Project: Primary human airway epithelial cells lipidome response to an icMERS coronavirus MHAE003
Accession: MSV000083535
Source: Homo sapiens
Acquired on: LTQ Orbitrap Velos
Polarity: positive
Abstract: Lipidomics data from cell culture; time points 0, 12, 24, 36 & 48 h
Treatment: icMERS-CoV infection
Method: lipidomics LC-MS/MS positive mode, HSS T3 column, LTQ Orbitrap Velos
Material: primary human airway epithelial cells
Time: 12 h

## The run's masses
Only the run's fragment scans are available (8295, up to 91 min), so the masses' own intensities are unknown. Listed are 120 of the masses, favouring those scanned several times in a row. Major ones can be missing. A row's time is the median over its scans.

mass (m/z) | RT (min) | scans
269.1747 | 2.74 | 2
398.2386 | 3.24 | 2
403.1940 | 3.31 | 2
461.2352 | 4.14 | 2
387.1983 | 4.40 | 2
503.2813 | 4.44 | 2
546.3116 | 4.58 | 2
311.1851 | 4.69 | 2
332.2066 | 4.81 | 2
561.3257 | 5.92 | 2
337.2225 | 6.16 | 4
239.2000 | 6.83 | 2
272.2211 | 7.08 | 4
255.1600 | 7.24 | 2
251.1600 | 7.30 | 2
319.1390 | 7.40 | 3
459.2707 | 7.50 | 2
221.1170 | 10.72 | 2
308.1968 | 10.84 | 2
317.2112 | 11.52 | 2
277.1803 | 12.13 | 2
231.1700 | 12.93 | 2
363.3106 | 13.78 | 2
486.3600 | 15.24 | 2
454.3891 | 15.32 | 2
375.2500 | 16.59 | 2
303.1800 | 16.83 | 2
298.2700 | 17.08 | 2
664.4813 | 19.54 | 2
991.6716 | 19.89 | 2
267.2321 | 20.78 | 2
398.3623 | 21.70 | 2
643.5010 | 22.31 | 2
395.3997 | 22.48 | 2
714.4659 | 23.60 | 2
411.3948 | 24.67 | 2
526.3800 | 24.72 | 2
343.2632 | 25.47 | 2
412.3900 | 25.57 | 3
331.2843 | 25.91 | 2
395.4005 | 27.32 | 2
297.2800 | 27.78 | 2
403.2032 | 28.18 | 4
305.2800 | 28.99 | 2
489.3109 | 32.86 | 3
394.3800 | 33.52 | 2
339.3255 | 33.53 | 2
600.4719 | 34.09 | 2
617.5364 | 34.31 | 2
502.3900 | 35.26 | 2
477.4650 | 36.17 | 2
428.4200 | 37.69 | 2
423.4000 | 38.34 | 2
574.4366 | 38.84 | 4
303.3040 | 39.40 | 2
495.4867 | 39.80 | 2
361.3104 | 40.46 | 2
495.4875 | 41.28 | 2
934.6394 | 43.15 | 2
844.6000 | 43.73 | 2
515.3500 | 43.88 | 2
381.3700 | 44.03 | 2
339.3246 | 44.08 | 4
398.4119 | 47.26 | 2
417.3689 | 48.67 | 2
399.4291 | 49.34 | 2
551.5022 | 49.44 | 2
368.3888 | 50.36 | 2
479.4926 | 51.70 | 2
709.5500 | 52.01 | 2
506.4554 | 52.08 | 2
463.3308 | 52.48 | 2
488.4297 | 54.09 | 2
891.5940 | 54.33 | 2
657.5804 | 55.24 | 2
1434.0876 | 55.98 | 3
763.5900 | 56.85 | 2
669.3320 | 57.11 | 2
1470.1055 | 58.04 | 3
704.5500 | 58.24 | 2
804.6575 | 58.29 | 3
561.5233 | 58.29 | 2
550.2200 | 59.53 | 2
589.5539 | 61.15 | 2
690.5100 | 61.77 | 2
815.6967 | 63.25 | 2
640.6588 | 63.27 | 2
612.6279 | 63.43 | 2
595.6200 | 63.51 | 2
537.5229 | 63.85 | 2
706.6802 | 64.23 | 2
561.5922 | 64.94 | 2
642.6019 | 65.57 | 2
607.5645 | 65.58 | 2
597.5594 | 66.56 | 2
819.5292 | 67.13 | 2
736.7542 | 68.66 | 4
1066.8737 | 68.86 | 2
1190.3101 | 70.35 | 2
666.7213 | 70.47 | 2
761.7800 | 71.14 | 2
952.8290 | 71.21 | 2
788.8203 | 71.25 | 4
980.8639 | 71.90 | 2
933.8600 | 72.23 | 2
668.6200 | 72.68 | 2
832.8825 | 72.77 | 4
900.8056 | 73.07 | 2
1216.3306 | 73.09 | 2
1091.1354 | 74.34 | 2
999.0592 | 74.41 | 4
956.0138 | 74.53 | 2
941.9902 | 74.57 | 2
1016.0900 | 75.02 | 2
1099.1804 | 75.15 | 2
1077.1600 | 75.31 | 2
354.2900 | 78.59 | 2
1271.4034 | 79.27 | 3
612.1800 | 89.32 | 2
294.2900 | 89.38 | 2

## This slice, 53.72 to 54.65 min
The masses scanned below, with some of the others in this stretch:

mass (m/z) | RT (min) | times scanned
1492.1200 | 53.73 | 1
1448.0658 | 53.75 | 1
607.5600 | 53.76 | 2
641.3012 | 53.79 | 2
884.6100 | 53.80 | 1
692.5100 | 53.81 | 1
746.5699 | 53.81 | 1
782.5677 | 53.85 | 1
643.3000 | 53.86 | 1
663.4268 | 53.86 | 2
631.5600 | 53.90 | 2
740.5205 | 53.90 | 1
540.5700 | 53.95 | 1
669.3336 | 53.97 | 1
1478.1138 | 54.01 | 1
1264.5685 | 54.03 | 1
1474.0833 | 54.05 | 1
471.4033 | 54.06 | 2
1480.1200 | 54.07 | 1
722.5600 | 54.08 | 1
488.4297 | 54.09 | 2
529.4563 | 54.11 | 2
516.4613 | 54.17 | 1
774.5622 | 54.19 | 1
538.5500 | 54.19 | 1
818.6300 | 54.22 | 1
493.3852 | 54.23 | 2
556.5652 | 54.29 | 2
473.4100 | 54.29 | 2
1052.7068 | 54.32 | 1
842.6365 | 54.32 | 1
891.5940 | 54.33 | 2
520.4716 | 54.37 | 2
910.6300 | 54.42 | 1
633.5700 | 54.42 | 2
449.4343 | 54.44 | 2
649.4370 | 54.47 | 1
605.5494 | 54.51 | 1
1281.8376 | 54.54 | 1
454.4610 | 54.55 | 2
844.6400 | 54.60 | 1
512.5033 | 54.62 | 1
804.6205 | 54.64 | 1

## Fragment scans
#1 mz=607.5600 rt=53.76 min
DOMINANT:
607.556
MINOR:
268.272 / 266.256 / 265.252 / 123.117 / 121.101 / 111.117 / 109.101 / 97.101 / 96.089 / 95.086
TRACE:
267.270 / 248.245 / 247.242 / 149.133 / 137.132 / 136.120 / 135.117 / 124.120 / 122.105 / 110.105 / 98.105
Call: Fragments with one fitting formula: 149.133 C11H17+, 137.132 C10H17+, 135.117 C10H15+, 123.117 C9H15+, 121.101 C9H13+, 111.117 C8H15+, 109.101 C8H13+, 97.101 C7H13+, 95.086 C7H11+. No confident formula. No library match.

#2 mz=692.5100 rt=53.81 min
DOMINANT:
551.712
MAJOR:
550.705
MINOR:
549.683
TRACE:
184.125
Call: Reads as inorganic or metal-containing ion.

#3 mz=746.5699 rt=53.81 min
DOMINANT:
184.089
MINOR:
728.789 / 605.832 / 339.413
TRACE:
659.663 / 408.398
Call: Likely the lipid PC 33:1 (C41H80NO8P, [M+H]+). This scan alone may not settle the call.

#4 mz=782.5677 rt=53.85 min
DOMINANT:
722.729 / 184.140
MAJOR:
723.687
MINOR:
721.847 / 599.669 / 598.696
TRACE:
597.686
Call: Tentative composition C44H81NO8P+. Some main peaks are unassigned, so the spectrum may be mixed.

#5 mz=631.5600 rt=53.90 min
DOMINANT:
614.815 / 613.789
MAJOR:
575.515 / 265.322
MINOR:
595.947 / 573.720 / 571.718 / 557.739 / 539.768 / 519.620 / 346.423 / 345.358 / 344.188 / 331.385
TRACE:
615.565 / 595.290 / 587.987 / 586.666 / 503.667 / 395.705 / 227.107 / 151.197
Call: Reads as inorganic or metal-containing ion.

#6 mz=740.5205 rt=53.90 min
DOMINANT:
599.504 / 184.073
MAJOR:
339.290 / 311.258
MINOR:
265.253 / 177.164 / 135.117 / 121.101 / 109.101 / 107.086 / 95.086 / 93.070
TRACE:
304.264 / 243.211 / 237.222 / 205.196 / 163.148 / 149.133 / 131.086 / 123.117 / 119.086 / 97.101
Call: Composition C41H75NO8P+; not identified further. Class: Glycerophospholipids.
Assigned peaks: 93.070 C7H9+; 95.086 C7H11+; 107.086 C8H11+; 109.101 C8H13+; 121.101 C9H13+; 135.117 C10H15+; 177.164 C13H21+; 184.073 C5H15NO4P+; 243.211 C18H27+; 265.253 C18H33O+; 304.264 C20H34NO+; 311.258 C19H35O3+; 339.290 C21H39O3+; 599.504 C39H67O4+

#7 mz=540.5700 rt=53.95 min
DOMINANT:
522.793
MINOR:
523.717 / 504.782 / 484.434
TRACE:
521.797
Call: Composition C35H74NO2+; not identified further. This scan alone may not settle the call.

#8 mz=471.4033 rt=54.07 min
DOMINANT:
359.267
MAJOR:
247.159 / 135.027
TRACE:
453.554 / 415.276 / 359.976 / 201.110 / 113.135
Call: Composition C28H55O5+; not identified further. This scan alone may not settle the call. Some main peaks are unassigned, so the spectrum may be mixed.

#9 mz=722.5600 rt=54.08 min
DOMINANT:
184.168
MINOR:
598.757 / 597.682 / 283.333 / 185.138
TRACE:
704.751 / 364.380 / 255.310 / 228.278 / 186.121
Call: Tentative composition C39H79NO8P+. The selected precursor is its M+2 isotope peak.

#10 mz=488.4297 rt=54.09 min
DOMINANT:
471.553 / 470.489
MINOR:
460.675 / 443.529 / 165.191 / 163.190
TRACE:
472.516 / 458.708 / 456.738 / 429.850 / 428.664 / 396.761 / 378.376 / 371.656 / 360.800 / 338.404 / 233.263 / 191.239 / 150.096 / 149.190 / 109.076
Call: Tentative composition C28H58NO5+. This ion alone may not settle the call. Some main peaks are unassigned, so the spectrum may be mixed.

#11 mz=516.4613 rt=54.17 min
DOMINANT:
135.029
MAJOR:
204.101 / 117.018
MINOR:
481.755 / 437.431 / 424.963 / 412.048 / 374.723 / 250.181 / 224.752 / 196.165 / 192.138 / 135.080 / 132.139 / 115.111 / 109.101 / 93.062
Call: Tentative composition C30H62NO5+.
Assigned peaks: 109.101 C8H13+; 117.018 C4H5O4+; 135.029 C4H7O5+; 135.080 C9H11O+; 192.138 C12H18NO+; 250.181 C15H24NO2+

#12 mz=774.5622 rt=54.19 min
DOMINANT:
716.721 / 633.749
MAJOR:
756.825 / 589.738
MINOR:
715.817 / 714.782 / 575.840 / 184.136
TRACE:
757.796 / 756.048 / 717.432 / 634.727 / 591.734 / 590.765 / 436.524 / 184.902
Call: Tentative composition C42H81NO9P+. Some main peaks are unassigned, so the spectrum may be mixed.

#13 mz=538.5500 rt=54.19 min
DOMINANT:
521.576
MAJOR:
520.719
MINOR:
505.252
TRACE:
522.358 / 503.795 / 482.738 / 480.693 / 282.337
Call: Reads as inorganic or metal-containing ion.

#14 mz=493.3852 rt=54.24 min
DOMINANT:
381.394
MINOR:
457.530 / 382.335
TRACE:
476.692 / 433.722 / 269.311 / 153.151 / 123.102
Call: Composition C28H54NaO5+; not identified further. This scan alone may not settle the call.

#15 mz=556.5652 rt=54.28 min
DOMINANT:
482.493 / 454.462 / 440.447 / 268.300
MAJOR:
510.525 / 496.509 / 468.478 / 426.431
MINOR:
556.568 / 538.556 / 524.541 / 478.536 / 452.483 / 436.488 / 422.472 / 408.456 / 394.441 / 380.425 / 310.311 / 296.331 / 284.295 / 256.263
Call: Ion C35H74NO3+, likely [M+H]+ of C35H73NO3; structure open.
Assigned peaks: 256.263 C16H34NO+; 268.300 C18H38N+; 284.295 C18H38NO+; 296.331 C20H42N+; 380.425 C26H54N+; 394.441 C27H56N+; 408.456 C28H58N+; 422.472 C29H60N+; 426.431 C27H56NO2+; 436.488 C30H62N+; 440.447 C28H58NO2+; 452.483 C30H62NO+; 454.462 C29H60NO2+; 468.478 C30H62NO2+ (loss of C5H12O); 478.536 C33H68N+ (loss of C2H6O3); 482.493 C31H64NO2+ (loss of C4H10O); 496.509 C32H66NO2+ (loss of C3H8O); 510.525 C33H68NO2+ (loss of C2H6O); 524.541 C34H70NO2+ (loss of CH4O); 538.556 C35H72NO2+ (loss of H2O); 556.568 precursor

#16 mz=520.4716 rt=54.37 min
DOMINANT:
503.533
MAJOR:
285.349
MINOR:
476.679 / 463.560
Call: Composition C33H62NO3+; not identified further. This scan alone may not settle the call.

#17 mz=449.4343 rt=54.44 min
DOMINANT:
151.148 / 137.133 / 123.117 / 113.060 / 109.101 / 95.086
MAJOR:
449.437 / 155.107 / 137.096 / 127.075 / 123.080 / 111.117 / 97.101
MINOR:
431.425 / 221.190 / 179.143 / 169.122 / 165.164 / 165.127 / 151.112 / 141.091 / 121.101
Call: Level 4: C30H57O2+.
Assigned peaks: 95.086 C7H11+; 97.101 C7H13+; 109.101 C8H13+; 111.117 C8H15+; 113.060 C6H9O2+; 121.101 C9H13+; 123.080 C8H11O+; 123.117 C9H15+; 127.075 C7H11O2+; 137.096 C9H13O+; 137.133 C10H17+; 141.091 C8H13O2+; 151.112 C10H15O+; 151.148 C11H19+; 155.107 C9H15O2+; 165.127 C11H17O+; 165.164 C12H21+; 169.122 C10H17O2+; 179.143 C12H19O+; 221.190 C15H25O+; 431.425 C30H55O+ (loss of H2O); 449.437 precursor

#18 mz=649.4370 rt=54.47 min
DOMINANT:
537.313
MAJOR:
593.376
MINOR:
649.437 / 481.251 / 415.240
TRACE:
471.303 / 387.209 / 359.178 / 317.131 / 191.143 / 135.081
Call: Ion C41H62O4P+, likely [M+H]+ of C41H61O4P; structure open. Class: Benzene and substituted derivatives.
Assigned peaks: 191.143 C13H19O+; 359.178 C21H28O3P+; 415.240 C25H36O3P+; 481.251 C29H38O4P+; 537.313 C33H46O4P+; 593.376 C37H54O4P+ (loss of C4H8); 649.437 precursor

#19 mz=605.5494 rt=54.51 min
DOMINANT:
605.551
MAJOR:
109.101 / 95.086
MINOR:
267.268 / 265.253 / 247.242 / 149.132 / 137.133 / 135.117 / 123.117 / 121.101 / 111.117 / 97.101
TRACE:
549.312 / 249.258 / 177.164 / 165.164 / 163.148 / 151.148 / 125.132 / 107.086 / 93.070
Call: Composition C39H73O4+; not identified further.
Assigned peaks: 93.070 C7H9+; 95.086 C7H11+; 97.101 C7H13+; 107.086 C8H11+; 109.101 C8H13+; 111.117 C8H15+; 121.101 C9H13+; 123.117 C9H15+; 125.132 C9H17+; 135.117 C10H15+; 137.133 C10H17+; 149.132 C11H17+; 151.148 C11H19+; 163.148 C12H19+; 165.164 C12H21+; 177.164 C13H21+; 247.242 C18H31+; 249.258 C18H33+; 265.253 C18H33O+; 267.268 C18H35O+; 605.551 precursor

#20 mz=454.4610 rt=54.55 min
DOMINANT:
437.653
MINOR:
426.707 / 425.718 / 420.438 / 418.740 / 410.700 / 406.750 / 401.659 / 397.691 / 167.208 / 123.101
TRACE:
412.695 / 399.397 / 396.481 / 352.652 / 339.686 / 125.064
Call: Composition C29H60NO2+; not identified further. This scan alone may not settle the call.

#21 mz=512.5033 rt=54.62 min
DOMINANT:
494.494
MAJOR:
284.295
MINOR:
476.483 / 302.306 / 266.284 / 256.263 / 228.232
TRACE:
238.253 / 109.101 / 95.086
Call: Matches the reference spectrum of Cer 32:0;O2: C32H65NO3, ion [M+H]+. Sum composition; the individual chains are not resolved.
Assigned peaks: 95.086 C7H11+; 109.101 C8H13+; 228.232 C14H30NO+; 238.253 C16H32N+; 256.263 C16H34NO+; 266.284 C18H36N+; 284.295 C18H38NO+; 302.306 C18H40NO2+; 476.483 C32H62NO+ (loss of 2 H2O); 494.494 C32H64NO2+ (loss of H2O)

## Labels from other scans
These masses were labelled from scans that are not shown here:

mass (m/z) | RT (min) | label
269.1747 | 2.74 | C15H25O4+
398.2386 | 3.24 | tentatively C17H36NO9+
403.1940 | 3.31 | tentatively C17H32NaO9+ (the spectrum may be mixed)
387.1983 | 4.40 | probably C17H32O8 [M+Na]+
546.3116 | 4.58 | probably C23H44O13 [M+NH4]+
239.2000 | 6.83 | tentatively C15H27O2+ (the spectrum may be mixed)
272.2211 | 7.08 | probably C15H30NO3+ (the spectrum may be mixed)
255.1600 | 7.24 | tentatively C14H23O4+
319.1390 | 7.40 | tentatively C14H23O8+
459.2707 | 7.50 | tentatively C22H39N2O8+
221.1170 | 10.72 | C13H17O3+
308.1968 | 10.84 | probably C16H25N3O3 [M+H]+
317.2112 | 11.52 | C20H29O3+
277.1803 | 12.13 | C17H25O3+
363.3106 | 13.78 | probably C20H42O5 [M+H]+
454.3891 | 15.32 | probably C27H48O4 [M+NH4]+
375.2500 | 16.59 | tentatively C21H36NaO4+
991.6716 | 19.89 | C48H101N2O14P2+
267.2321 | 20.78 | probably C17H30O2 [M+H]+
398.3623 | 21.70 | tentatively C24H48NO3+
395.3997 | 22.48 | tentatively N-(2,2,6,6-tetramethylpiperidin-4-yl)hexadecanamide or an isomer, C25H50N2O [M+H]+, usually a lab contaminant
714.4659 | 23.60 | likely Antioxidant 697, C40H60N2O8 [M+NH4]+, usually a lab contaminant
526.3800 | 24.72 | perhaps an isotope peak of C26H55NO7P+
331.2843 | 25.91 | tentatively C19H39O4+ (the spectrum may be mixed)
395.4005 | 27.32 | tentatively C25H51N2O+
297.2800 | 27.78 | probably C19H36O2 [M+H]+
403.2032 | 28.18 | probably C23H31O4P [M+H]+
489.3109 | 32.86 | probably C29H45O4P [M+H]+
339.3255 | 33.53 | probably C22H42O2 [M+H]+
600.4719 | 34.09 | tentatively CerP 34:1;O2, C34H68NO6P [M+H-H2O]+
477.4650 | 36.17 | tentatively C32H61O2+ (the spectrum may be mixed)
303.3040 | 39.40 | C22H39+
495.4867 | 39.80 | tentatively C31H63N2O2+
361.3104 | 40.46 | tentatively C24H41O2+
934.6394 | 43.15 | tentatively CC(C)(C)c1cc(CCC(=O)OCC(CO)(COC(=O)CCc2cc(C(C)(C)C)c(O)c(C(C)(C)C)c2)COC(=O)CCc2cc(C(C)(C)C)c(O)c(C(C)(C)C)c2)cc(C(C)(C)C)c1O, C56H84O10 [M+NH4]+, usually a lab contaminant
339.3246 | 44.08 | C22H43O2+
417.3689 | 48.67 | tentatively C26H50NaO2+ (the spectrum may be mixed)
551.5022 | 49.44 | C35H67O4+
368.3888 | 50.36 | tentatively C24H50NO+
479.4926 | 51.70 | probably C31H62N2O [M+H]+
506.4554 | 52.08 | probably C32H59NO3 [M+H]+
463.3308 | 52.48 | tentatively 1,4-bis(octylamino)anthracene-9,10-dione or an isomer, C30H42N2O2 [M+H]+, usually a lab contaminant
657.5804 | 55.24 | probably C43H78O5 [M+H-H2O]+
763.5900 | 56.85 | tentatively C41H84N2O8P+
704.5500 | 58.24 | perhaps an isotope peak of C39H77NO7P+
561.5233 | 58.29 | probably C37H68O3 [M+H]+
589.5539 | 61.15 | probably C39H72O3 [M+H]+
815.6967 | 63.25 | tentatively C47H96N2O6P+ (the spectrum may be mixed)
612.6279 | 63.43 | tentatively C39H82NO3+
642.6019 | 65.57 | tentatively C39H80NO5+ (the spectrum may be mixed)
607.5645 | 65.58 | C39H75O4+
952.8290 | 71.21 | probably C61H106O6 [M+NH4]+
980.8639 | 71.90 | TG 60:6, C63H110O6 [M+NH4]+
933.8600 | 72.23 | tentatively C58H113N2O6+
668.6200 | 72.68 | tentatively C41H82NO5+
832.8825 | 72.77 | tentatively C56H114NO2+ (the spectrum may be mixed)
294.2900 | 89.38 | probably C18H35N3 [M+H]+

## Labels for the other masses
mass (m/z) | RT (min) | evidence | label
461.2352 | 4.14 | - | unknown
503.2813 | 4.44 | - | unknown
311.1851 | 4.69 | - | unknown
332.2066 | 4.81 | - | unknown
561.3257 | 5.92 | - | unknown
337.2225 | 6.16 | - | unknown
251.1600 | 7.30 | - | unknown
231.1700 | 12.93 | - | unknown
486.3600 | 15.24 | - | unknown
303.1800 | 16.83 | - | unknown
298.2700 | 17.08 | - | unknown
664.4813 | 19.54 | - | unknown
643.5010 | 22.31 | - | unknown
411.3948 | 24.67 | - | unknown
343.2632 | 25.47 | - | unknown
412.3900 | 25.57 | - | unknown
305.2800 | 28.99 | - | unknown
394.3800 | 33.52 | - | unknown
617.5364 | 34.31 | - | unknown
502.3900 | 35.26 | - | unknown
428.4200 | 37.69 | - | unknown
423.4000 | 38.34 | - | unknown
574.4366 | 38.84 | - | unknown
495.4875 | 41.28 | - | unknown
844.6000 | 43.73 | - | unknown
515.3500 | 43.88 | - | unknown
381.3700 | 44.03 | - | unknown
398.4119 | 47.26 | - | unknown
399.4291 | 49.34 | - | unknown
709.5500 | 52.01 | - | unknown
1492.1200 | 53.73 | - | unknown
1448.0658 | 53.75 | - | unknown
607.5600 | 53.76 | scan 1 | unknown
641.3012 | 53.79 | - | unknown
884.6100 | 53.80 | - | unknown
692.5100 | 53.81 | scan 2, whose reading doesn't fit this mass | unknown
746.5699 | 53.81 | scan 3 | likely PC 33:1, C41H80NO8P [M+H]+
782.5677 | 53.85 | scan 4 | tentatively C44H81NO8P+ (the spectrum may be mixed)
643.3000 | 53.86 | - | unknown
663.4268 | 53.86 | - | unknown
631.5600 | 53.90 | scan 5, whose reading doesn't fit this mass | unknown
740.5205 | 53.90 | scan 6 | C41H75NO8P+
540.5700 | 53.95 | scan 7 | probably C35H74NO2+
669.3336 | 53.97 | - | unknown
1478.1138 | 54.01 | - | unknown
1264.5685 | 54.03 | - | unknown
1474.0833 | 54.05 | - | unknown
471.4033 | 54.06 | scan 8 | probably C28H55O5+ (the spectrum may be mixed)
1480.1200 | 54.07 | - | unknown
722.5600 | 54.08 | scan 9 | perhaps an isotope peak of C39H79NO8P+
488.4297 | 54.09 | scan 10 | tentatively C28H58NO5+ (the spectrum may be mixed)
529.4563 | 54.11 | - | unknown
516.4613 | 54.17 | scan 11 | tentatively C30H62NO5+
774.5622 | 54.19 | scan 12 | tentatively C42H81NO9P+ (the spectrum may be mixed)
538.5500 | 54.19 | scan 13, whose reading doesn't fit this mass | unknown
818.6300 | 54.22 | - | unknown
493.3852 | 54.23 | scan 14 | probably C28H54NaO5+
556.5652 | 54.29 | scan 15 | probably C35H73NO3 [M+H]+
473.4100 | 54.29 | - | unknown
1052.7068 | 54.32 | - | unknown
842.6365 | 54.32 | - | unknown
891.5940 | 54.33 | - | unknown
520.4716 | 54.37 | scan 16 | probably C33H62NO3+
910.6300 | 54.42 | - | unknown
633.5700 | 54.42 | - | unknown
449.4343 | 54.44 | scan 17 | C30H57O2+
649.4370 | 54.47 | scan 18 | probably C41H61O4P [M+H]+
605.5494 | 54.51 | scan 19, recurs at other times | C39H73O4+ (perhaps background, or a peak's tail)
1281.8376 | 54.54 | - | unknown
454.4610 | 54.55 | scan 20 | probably C29H60NO2+
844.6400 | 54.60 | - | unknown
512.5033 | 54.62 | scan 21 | putatively Cer 32:0;O2, C32H65NO3 [M+H]+
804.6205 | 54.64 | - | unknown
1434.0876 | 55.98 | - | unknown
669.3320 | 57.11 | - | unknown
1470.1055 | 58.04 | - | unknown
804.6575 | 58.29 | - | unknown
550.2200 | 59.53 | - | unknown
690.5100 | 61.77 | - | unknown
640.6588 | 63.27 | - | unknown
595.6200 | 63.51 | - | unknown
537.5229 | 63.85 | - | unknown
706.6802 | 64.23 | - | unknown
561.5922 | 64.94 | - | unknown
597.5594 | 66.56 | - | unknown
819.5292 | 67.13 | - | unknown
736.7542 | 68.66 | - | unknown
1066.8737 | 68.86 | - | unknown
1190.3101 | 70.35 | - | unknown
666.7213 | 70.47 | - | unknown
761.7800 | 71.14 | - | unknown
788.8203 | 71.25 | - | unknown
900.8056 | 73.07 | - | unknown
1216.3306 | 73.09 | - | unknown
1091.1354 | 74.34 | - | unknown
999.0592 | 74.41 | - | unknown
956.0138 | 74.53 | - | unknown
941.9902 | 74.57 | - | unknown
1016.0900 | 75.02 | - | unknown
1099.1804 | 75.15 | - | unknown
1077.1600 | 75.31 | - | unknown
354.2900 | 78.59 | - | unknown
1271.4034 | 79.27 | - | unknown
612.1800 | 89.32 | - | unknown